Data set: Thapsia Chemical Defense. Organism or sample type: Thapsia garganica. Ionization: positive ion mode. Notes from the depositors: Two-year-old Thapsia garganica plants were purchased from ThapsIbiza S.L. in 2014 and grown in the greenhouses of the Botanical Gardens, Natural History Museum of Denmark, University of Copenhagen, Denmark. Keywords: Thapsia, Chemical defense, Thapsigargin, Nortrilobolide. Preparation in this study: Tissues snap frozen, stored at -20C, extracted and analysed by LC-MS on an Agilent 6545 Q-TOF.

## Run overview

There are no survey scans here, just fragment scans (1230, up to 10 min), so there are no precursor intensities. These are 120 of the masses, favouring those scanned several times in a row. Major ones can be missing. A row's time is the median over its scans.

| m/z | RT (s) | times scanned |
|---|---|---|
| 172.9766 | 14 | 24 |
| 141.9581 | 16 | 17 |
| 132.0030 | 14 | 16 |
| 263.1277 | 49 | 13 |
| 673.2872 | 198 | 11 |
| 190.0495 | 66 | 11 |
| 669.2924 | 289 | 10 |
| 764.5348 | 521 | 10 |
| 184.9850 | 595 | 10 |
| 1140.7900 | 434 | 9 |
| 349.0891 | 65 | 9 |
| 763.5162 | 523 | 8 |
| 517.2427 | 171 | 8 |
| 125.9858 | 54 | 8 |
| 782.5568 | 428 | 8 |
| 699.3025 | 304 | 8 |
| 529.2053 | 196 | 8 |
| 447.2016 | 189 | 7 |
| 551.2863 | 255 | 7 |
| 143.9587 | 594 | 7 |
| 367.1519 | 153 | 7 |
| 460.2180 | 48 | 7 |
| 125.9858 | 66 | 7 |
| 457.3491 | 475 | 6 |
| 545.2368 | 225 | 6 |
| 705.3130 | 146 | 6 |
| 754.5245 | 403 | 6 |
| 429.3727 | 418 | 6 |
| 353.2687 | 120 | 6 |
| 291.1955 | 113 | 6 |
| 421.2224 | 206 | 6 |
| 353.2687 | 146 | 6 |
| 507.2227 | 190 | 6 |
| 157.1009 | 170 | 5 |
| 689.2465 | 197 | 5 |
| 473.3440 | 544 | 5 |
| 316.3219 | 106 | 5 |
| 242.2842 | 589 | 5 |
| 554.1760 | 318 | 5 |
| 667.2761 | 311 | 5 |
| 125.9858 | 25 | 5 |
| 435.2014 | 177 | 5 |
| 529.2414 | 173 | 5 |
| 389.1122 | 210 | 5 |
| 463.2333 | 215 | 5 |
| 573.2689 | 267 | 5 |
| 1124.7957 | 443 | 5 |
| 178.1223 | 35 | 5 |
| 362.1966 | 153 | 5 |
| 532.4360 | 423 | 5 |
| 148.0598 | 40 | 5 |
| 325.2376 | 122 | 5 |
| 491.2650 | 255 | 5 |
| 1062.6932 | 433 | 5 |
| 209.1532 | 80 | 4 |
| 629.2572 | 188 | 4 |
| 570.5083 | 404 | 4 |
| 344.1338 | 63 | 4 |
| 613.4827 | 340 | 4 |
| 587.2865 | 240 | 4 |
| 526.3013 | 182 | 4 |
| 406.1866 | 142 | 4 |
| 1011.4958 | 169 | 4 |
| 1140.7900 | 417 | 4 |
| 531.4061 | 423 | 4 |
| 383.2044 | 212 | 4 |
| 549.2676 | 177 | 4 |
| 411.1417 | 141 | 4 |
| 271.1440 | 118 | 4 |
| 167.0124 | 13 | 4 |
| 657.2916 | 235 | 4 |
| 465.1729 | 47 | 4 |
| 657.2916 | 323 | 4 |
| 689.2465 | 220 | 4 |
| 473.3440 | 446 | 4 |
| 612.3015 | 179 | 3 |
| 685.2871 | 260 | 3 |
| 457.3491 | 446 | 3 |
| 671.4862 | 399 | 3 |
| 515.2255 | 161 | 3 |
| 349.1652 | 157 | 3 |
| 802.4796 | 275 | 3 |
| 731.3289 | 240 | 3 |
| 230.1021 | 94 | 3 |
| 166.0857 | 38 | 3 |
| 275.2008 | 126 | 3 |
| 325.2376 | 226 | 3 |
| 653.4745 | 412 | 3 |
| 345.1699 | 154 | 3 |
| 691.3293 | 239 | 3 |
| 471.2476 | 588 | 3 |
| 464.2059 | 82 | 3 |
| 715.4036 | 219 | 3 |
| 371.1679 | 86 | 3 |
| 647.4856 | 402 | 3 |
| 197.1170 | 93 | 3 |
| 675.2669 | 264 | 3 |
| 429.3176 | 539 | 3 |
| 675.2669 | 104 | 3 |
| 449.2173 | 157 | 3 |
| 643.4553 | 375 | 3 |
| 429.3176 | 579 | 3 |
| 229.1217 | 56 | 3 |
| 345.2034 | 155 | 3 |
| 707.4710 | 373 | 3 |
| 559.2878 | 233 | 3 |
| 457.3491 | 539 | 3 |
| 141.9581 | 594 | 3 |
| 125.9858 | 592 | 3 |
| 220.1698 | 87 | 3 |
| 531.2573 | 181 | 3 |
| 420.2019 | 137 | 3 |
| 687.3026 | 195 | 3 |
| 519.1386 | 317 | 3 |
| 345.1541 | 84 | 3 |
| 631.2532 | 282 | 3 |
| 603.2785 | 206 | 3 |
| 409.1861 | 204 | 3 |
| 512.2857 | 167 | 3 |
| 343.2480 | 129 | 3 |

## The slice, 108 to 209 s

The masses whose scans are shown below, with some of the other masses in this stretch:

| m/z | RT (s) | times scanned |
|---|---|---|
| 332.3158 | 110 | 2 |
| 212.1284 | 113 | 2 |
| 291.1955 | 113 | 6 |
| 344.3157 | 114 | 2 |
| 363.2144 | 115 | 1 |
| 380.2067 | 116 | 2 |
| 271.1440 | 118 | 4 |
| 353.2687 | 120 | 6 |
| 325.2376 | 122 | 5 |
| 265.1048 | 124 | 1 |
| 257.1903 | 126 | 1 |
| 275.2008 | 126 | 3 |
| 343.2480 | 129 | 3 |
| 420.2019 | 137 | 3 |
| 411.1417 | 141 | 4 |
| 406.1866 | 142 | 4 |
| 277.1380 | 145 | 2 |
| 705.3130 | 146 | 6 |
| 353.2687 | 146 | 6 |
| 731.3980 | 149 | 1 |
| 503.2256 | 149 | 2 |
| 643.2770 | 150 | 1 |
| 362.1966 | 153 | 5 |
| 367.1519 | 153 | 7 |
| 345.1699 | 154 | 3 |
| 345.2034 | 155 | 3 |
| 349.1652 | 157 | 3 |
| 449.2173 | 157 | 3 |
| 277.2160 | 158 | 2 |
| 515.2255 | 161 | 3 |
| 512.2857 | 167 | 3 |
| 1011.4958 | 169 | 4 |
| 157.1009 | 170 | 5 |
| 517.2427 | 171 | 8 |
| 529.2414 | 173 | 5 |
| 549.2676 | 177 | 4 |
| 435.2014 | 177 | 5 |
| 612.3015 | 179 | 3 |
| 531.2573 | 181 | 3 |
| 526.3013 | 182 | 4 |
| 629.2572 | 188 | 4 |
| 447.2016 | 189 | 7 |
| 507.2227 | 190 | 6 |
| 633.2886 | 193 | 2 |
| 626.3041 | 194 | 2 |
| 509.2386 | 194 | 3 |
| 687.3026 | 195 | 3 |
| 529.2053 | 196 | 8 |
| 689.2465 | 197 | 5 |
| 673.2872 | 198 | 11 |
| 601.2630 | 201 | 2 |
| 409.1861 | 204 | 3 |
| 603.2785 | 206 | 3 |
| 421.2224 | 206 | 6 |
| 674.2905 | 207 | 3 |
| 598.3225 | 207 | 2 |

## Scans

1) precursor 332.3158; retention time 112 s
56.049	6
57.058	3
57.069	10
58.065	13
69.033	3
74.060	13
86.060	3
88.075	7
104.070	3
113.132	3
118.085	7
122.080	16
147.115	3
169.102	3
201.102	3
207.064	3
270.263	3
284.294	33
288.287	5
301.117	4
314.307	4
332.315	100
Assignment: Tentative composition C19H42NO3+.
Annotated peaks:
  56.049 C3H6N+
  57.069 C4H9+
  58.065 C3H8N+
  69.033 C4H5O+
  74.060 C3H8NO+
  86.060 C4H8NO+
  88.075 C4H10NO+
  104.070 C4H10NO2+
  113.132 C8H17+
  118.085 C5H12NO2+
  122.080 C4H12NO3+
  284.294 C18H38NO+ (loss of CH4O2)
  288.287 C17H38NO2+ (loss of C2H4O)
  332.315 precursor

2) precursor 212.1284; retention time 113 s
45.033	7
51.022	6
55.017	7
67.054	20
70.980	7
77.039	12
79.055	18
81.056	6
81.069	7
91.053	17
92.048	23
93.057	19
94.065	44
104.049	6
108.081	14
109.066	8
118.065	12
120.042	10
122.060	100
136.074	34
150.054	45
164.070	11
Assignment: Likely formula C11H17NO3 ([M+H]+, ion C11H18NO3+).
Annotated peaks:
  45.033 C2H5O+ (loss of C9H13NO2)
  51.022 C4H3+ (loss of C7H15NO3)
  55.017 C3H3O+ (loss of C8H15NO2)
  67.054 C5H7+ (loss of C6H11NO3)
  77.039 C6H5+ (loss of C5H13NO3)
  79.055 C6H7+ (loss of C5H11NO3)
  81.069 C6H9+ (loss of C5H9NO3)
  91.053 C7H7+ (loss of C4H11NO3)
  92.048 C6H6N+ (loss of C5H12O3)
  93.057 C6H7N+•
  94.065 C6H8N+ (loss of C5H10O3)
  104.049 C7H6N+
  108.081 C7H10N+ (loss of C4H8O3)
  109.066 C7H9O+ (loss of C4H9NO2)
  118.065 C8H8N+
  122.060 C7H8NO+ (loss of C4H10O2)
  136.074 C8H10NO+ (loss of C3H8O2)
  150.054 C8H8NO2+
  164.070 C9H10NO2+

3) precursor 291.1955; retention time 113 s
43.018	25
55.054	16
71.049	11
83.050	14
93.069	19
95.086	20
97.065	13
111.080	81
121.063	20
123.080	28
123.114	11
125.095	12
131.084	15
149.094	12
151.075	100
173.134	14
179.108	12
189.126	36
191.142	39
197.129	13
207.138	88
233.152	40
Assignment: Ion formula C18H27O3+; adduct and structure open.
Annotated peaks:
  43.018 C2H3O+
  55.054 C4H7+
  71.049 C4H7O+
  83.050 C5H7O+
  93.069 C7H9+ (loss of C11H18O3)
  95.086 C7H11+ (loss of C11H16O3)
  97.065 C6H9O+ (loss of C12H18O2)
  111.080 C7H11O+ (loss of C11H16O2)
  123.080 C8H11O+ (loss of C10H16O2)
  125.095 C8H13O+ (loss of C10H14O2)
  131.084 C10H11+ (loss of C8H16O3)
  149.094 C10H13O+ (loss of C8H14O2)
  151.075 C9H11O2+ (loss of C9H16O)
  189.126 C13H17O+ (loss of C5H10O2)
  191.142 C13H19O+ (loss of C5H8O2)
  207.138 C13H19O2+ (loss of C5H8O)
  233.152 C15H21O2+ (loss of C3H6O)

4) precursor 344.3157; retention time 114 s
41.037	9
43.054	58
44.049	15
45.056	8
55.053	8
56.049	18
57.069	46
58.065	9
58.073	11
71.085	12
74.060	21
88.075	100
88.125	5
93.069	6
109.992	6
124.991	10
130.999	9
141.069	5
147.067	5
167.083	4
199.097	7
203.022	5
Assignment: Likely formula C20H41NO3 ([M+H]+, ion C20H42NO3+).
Annotated peaks:
  43.054 C3H7+
  44.049 C2H6N+
  55.053 C4H7+
  56.049 C3H6N+
  57.069 C4H9+
  58.065 C3H8N+
  71.085 C5H11+
  74.060 C3H8NO+
  88.075 C4H10NO+
  93.069 C7H9+

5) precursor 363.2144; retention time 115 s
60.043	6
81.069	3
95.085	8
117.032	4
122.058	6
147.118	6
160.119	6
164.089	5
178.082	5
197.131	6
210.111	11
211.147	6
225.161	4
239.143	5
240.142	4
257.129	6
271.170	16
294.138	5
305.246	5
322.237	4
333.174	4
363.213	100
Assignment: Tentative composition C19H32NaO5+. Another ion of the same compound would help confirm this.

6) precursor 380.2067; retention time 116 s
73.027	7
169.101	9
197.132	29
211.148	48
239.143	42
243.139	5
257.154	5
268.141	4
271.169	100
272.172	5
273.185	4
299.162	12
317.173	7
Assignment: Likely formula C20H26O6 ([M+NH4]+, ion C20H30NO6+).
Annotated peaks:
  73.027 C3H5O2+
  169.101 C13H13+
  197.132 C15H17+ (loss of C5H13NO6)
  211.148 C16H19+ (loss of C4H11NO6)
  239.143 C17H19O+
  243.139 C16H19O2+ (loss of C4H11NO4)
  257.154 C17H21O2+ (loss of C3H9NO4)
  271.169 C18H23O2+ (loss of C2H7NO4)
  273.185 C18H25O2+ (loss of C2H5NO4)
  299.162 C19H23O3+
  317.173 C19H25O4+ (loss of CH5NO2)

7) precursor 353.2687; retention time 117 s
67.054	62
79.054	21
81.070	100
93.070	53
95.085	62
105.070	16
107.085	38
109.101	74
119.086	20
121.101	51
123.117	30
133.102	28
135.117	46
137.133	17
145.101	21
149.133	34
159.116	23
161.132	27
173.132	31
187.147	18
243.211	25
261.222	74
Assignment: A weak lead: MG 18:3, C21H36O4, [M+H]+.
Annotated peaks:
  67.054 C5H7+
  79.054 C6H7+
  81.070 C6H9+
  93.070 C7H9+
  95.085 C7H11+
  105.070 C8H9+
  107.085 C8H11+
  109.101 C8H13+
  119.086 C9H11+
  121.101 C9H13+
  123.117 C9H15+
  135.117 C10H15+
  137.133 C10H17+
  145.101 C11H13+
  149.133 C11H17+
  159.116 C12H15+
  161.132 C12H17+ (loss of C9H20O4)
  173.132 C13H17+
  187.147 C14H19+
  243.211 C18H27+
  261.222 C18H29O+ (loss of C3H8O3)

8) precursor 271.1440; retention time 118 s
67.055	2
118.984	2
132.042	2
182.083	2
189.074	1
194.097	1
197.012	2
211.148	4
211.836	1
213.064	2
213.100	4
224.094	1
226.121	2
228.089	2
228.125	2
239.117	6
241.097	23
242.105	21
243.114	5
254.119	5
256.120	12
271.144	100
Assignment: Likely formula C16H18N2O2 ([M+H]+, ion C16H19N2O2+).
Annotated peaks:
  67.055 C5H7+
  194.097 C14H12N+ (loss of C2H7NO2)
  213.064 C12H9N2O2+ (loss of C4H10)
  213.100 C13H13N2O+ (loss of C3H6O)
  226.121 C15H16NO+ (loss of CH3NO)
  239.117 C15H15N2O+ (loss of CH4O)
  241.097 C14H13N2O2+ (loss of C2H6)
  242.105 C14H14N2O2+•
  256.120 C15H16N2O2+•
  271.144 precursor

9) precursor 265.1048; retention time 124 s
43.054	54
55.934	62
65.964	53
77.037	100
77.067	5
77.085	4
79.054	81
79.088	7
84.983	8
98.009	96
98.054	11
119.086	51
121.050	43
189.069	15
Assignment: Tentative composition C12H18NaO5+. This scan alone may not settle the call.
Annotated peaks:
  43.054 C3H7+
  79.054 C6H7+ (loss of C6H11NaO5)
  119.086 C9H11+ (loss of C3H7NaO5)

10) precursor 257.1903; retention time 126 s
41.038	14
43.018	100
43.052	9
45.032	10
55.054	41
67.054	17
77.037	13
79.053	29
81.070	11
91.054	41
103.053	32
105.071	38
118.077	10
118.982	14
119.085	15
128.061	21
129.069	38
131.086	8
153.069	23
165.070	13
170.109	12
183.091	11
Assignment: Tentative composition C18H25O+.
Annotated peaks:
  41.038 C3H5+
  43.018 C2H3O+
  45.032 C2H5O+
  55.054 C4H7+
  67.054 C5H7+ (loss of C13H18O)
  77.037 C6H5+ (loss of C12H20O)
  79.053 C6H7+ (loss of C12H18O)
  81.070 C6H9+ (loss of C12H16O)
  91.054 C7H7+ (loss of C11H18O)
  103.053 C8H7+ (loss of C10H18O)
  105.071 C8H9+ (loss of C10H16O)
  119.085 C9H11+ (loss of C9H14O)
  128.061 C10H8+•
  129.069 C10H9+ (loss of C8H16O)
  131.086 C10H11+ (loss of C8H14O)
  170.109 C13H14+•

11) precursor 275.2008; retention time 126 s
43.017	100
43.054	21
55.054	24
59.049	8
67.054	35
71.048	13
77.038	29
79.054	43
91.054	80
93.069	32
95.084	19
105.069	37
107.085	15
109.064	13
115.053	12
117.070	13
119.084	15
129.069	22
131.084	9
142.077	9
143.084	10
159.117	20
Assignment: Likely formula C18H26O2 ([M+H]+, ion C18H27O2+).
Annotated peaks:
  43.017 C2H3O+
  43.054 C3H7+
  55.054 C4H7+
  59.049 C3H7O+
  67.054 C5H7+
  71.048 C4H7O+
  77.038 C6H5+ (loss of C12H22O2)
  79.054 C6H7+ (loss of C12H20O2)
  91.054 C7H7+ (loss of C11H20O2)
  93.069 C7H9+ (loss of C11H18O2)
  95.084 C7H11+ (loss of C11H16O2)
  105.069 C8H9+ (loss of C10H18O2)
  107.085 C8H11+ (loss of C10H16O2)
  109.064 C7H9O+ (loss of C11H18O)
  115.053 C9H7+ (loss of C9H20O2)
  117.070 C9H9+ (loss of C9H18O2)
  119.084 C9H11+ (loss of C9H16O2)
  129.069 C10H9+ (loss of C8H18O2)
  143.084 C11H11+ (loss of C7H16O2)
  159.117 C12H15+ (loss of C6H12O2)
Chance of each structure for C18H26O2 [M+H]+:
  14% 17beta-hydroxy-3-oxo-19-nor-5alpha-androst-1-ene, CC12CCC3C4=CCC(=O)CC4CCC3C1CCC2O
  86% something else

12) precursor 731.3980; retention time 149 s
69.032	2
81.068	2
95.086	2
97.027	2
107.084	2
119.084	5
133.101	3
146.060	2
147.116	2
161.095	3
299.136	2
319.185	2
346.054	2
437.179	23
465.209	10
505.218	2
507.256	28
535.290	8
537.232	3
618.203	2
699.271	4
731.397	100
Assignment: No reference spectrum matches. Formula: undetermined. Low-mass fragments fit 147.116 C11H15+, 133.101 C10H13+, 95.086 C7H11+.

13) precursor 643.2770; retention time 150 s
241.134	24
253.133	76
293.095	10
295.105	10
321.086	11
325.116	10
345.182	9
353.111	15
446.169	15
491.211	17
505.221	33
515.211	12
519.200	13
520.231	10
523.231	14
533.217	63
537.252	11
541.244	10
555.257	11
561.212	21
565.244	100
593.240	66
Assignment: Likely formula C35H38N4O8 ([M+H]+, ion C35H39N4O8+).
Annotated peaks:
  241.134 C15H17N2O+
  253.133 C16H17N2O+
  295.105 C17H15N2O3+
  321.086 C18H13N2O4+
  325.116 C18H17N2O4+
  353.111 C19H17N2O5+
  446.169 C25H24N3O5+ (loss of C10H15NO3)
  491.211 C23H31N4O8+ (loss of C12H8)
  515.211 C25H31N4O8+ (loss of C10H8)
  519.200 C30H31O8+ (loss of C5H8N4)
  520.231 C30H34NO7+ (loss of C5H5N3O)
  537.252 C32H33N4O4+ (loss of C3H6O4)
  541.244 C31H33N4O5+ (loss of C4H6O3)
  555.257 C32H35N4O5+ (loss of C3H4O3)
  561.212 C33H29N4O5+
  565.244 C33H33N4O5+ (loss of C2H6O3)
  593.240 C34H33N4O6+

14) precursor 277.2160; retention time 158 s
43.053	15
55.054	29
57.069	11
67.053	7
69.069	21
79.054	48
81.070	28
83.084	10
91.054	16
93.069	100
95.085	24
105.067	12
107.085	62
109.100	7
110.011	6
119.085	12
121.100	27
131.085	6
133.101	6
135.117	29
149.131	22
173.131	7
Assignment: A weak lead: FA 18:3;O, C18H30O3, [M+H-H2O]+.
Annotated peaks:
  43.053 C3H7+
  55.054 C4H7+
  57.069 C4H9+
  69.069 C5H9+
  79.054 C6H7+ (loss of C12H22O2)
  81.070 C6H9+ (loss of C12H20O2)
  83.084 C6H11+ (loss of C12H18O2)
  91.054 C7H7+ (loss of C11H22O2)
  93.069 C7H9+ (loss of C11H20O2)
  95.085 C7H11+ (loss of C11H18O2)
  107.085 C8H11+ (loss of C10H18O2)
  109.100 C8H13+ (loss of C10H16O2)
  119.085 C9H11+ (loss of C9H18O2)
  121.100 C9H13+ (loss of C9H16O2)
  131.085 C10H11+ (loss of C8H18O2)
  133.101 C10H13+ (loss of C8H16O2)
  135.117 C10H15+ (loss of C8H14O2)
  149.131 C11H17+ (loss of C7H12O2)
  173.131 C13H17+ (loss of C5H12O2)

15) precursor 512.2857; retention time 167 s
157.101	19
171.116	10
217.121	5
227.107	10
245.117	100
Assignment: Likely formula C26H38O9 ([M+NH4]+, ion C26H42NO9+). Class: Prenol lipids.
Annotated peaks:
  157.101 C12H13+
  171.116 C13H15+
  217.121 C14H17O2+
  227.107 C15H15O2+
  245.117 C15H17O3+

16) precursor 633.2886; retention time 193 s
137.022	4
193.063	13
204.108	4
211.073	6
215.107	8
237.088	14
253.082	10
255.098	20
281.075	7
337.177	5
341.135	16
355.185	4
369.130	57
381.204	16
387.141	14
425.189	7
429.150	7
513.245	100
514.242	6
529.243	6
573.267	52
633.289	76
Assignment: Likely formula C31H46O12 ([M+Na]+, ion C31H46NaO12+). Class: Carboxylic acids and derivatives.
Annotated peaks:
  137.022 C7H5O3+
  211.073 C12H12NaO2+
  215.107 C14H15O2+
  237.088 C14H14NaO2+
  253.082 C14H14NaO3+
  255.098 C14H16NaO3+
  341.135 C18H22NaO5+
  355.185 C20H28NaO4+
  369.130 C19H22NaO6+
  425.189 C23H30NaO6+
  429.150 C21H26NaO8+
  633.289 precursor

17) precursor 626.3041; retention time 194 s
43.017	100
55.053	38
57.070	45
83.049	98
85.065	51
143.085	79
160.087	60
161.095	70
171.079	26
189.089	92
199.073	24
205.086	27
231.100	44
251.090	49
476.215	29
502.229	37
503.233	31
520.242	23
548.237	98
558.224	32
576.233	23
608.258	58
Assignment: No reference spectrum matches. Formula: undetermined. Low-mass fragments fit 143.085 C11H11+, 57.070 C4H9+, 55.053 C4H7+, 43.017 C2H3O+.

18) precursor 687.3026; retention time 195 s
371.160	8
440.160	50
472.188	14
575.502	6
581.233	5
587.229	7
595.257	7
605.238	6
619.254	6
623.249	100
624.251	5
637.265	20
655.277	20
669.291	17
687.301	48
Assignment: Likely formula C37H42N4O9 ([M+H]+, ion C37H43N4O9+).
Annotated peaks:
  371.160 C20H23N2O5+
  440.160 C26H22N3O4+
  472.188 C27H26N3O5+
  595.257 C34H35N4O6+ (loss of C3H8O3)
  605.238 C35H33N4O6+
  619.254 C36H35N4O6+
  623.249 C35H35N4O7+
  637.265 C36H37N4O7+
  655.277 C36H39N4O8+ (loss of CH4O)
  669.291 C37H41N4O8+ (loss of H2O)
  687.301 precursor

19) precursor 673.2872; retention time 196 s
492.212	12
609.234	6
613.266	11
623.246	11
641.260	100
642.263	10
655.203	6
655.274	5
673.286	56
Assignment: Likely formula C36H40N4O9 ([M+H]+, ion C36H41N4O9+).
Annotated peaks:
  609.234 C34H33N4O7+
  613.266 C34H37N4O7+ (loss of C2H4O2)
  623.246 C35H35N4O7+
  641.260 C35H37N4O8+ (loss of CH4O)
  655.274 C36H39N4O8+ (loss of H2O)
  673.286 precursor

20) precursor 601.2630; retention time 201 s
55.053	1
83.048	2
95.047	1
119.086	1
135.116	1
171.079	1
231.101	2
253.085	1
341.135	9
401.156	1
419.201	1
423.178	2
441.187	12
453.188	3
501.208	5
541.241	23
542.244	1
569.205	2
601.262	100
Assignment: Likely formula C30H42O11 ([M+Na]+, ion C30H42NaO11+).
Annotated peaks:
  83.048 C5H7O+
  95.047 C4H8NaO+
  119.086 C9H11+
  135.116 C10H15+
  171.079 C12H11O+
  231.101 C14H15O3+
  419.201 C21H32NaO7+ (loss of C9H10O4)
  423.178 C23H28NaO6+ (loss of C7H14O5)
  453.188 C24H30NaO7+ (loss of C6H12O4)
  601.262 precursor

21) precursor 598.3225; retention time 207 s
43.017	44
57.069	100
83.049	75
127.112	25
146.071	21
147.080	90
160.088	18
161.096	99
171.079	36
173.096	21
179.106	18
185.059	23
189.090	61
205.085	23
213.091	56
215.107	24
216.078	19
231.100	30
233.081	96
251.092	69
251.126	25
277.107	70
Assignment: Likely formula C30H44O11 ([M+NH4]+, ion C30H48NO11+).
Annotated peaks:
  43.017 C2H3O+
  57.069 C4H9+
  83.049 C5H7O+
  127.112 C8H15O+
  146.071 C10H10O+•
  147.080 C10H11O+
  160.088 C11H12O+•
  161.096 C11H13O+
  171.079 C12H11O+
  173.096 C12H13O+
  179.106 C11H15O2+
  185.059 C12H9O2+
  189.090 C12H13O2+
  205.085 C12H13O3+
  213.091 C14H13O2+
  215.107 C14H15O2+
  216.078 C13H12O3+•
  231.100 C14H15O3+
  233.081 C13H13O4+
  251.092 C13H15O5+
  251.126 C14H19O4+
  277.107 C15H17O5+
Chance of each structure for C30H44O11 [M+NH4]+:
  33% CC=C(C)C(=O)OC1C(C)=C2C(C1OC(=O)CCCCCCC)C(C)(OC(C)=O)CC(O)C1(O)C2OC(=O)C1(C)O
  10% CC=C(C)C(=O)OC1C(C)=C2C(C1OC(=O)CCCCCCC)C(C)(OC(C)=O)CC1OC(=O)C(C)(O)C1(O)C2O
  3% CCCCCCCC(=O)OC1C(=O)C(C)=C2C1C(C)(OC(C)=O)CC(OC(=O)C(C)CC)C1(O)C2OC(=O)C1(C)O
  54% something else

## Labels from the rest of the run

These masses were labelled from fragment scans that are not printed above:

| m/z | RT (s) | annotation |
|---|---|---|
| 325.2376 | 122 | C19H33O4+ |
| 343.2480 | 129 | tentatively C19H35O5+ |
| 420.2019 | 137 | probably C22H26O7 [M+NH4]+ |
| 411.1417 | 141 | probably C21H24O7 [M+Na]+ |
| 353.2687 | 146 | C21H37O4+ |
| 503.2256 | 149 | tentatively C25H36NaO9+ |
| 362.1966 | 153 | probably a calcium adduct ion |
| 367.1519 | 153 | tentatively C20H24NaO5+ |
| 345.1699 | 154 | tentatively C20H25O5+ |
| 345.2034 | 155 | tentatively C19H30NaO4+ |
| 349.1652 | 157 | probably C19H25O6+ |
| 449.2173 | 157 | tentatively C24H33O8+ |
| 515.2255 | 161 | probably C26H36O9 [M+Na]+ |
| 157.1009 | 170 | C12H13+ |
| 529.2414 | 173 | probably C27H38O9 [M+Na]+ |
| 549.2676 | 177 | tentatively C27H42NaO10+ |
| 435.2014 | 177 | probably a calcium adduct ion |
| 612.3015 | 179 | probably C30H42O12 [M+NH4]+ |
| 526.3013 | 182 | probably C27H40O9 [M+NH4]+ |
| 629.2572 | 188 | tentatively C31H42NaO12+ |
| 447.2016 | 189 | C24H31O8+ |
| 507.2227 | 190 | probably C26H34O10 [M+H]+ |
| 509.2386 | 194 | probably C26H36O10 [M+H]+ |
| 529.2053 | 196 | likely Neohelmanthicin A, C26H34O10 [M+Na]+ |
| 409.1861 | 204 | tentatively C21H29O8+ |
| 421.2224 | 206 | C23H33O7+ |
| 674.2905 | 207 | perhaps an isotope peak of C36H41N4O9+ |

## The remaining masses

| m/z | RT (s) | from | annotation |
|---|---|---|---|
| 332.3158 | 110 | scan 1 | tentatively C19H42NO3+ |
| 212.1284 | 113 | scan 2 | probably C11H17NO3 [M+H]+ |
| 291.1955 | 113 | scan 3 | C18H27O3+ |
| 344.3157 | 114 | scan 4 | probably C20H41NO3 [M+H]+ |
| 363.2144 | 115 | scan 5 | tentatively C19H32NaO5+ |
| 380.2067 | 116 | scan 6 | probably C20H26O6 [M+NH4]+ |
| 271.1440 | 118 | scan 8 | probably C16H18N2O2 [M+H]+ |
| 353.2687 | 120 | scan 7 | tentatively MG 18:3, C21H36O4 [M+H]+ |
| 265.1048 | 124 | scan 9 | tentatively C12H18NaO5+ |
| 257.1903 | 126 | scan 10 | tentatively C18H25O+ |
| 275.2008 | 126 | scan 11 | probably C18H26O2 [M+H]+ |
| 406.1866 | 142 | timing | probably [M+NH4]+ of the molecule that gives 411.1417 (C21H24O7) |
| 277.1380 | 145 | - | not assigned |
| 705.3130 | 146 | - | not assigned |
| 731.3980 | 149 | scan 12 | not assigned |
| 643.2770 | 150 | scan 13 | probably C35H38N4O8 [M+H]+ |
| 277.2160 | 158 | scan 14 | tentatively FA 18:3;O, C18H30O3 [M+H-H2O]+ |
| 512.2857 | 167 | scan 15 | probably C26H38O9 [M+NH4]+ |
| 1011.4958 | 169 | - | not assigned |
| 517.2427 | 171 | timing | probably [M+Na]+ of the molecule that gives 512.2857 (C26H38O9) |
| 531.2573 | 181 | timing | probably [M+Na]+ of the molecule that gives 526.3013 (C27H40O9) |
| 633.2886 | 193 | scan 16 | probably C31H46O12 [M+Na]+ |
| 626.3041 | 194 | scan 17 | not assigned |
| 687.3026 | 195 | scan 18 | probably C37H42N4O9 [M+H]+ |
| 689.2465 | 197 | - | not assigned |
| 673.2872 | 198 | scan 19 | probably C36H40N4O9 [M+H]+ |
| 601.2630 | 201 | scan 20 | probably C30H42O11 [M+Na]+ |
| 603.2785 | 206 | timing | probably [M+Na]+ of the molecule that gives 598.3225 (C30H44O11) |
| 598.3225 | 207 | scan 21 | probably C30H44O11 [M+NH4]+ |

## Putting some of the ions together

- At 141 s, 2 masses probably come from one molecule, C21H24O7: 411.1417 [M+Na]+ and 406.1866 [M+NH4]+.
- At 167 s, 2 masses probably come from one molecule, C26H38O9: 512.2857 [M+NH4]+ and 517.2427 [M+Na]+.
- At 182 s, 2 masses probably come from one molecule, C27H40O9: 526.3013 [M+NH4]+ and 531.2573 [M+Na]+.
- At 207 s, 2 masses probably come from one molecule, C30H44O11: 598.3225 [M+NH4]+ and 603.2785 [M+Na]+.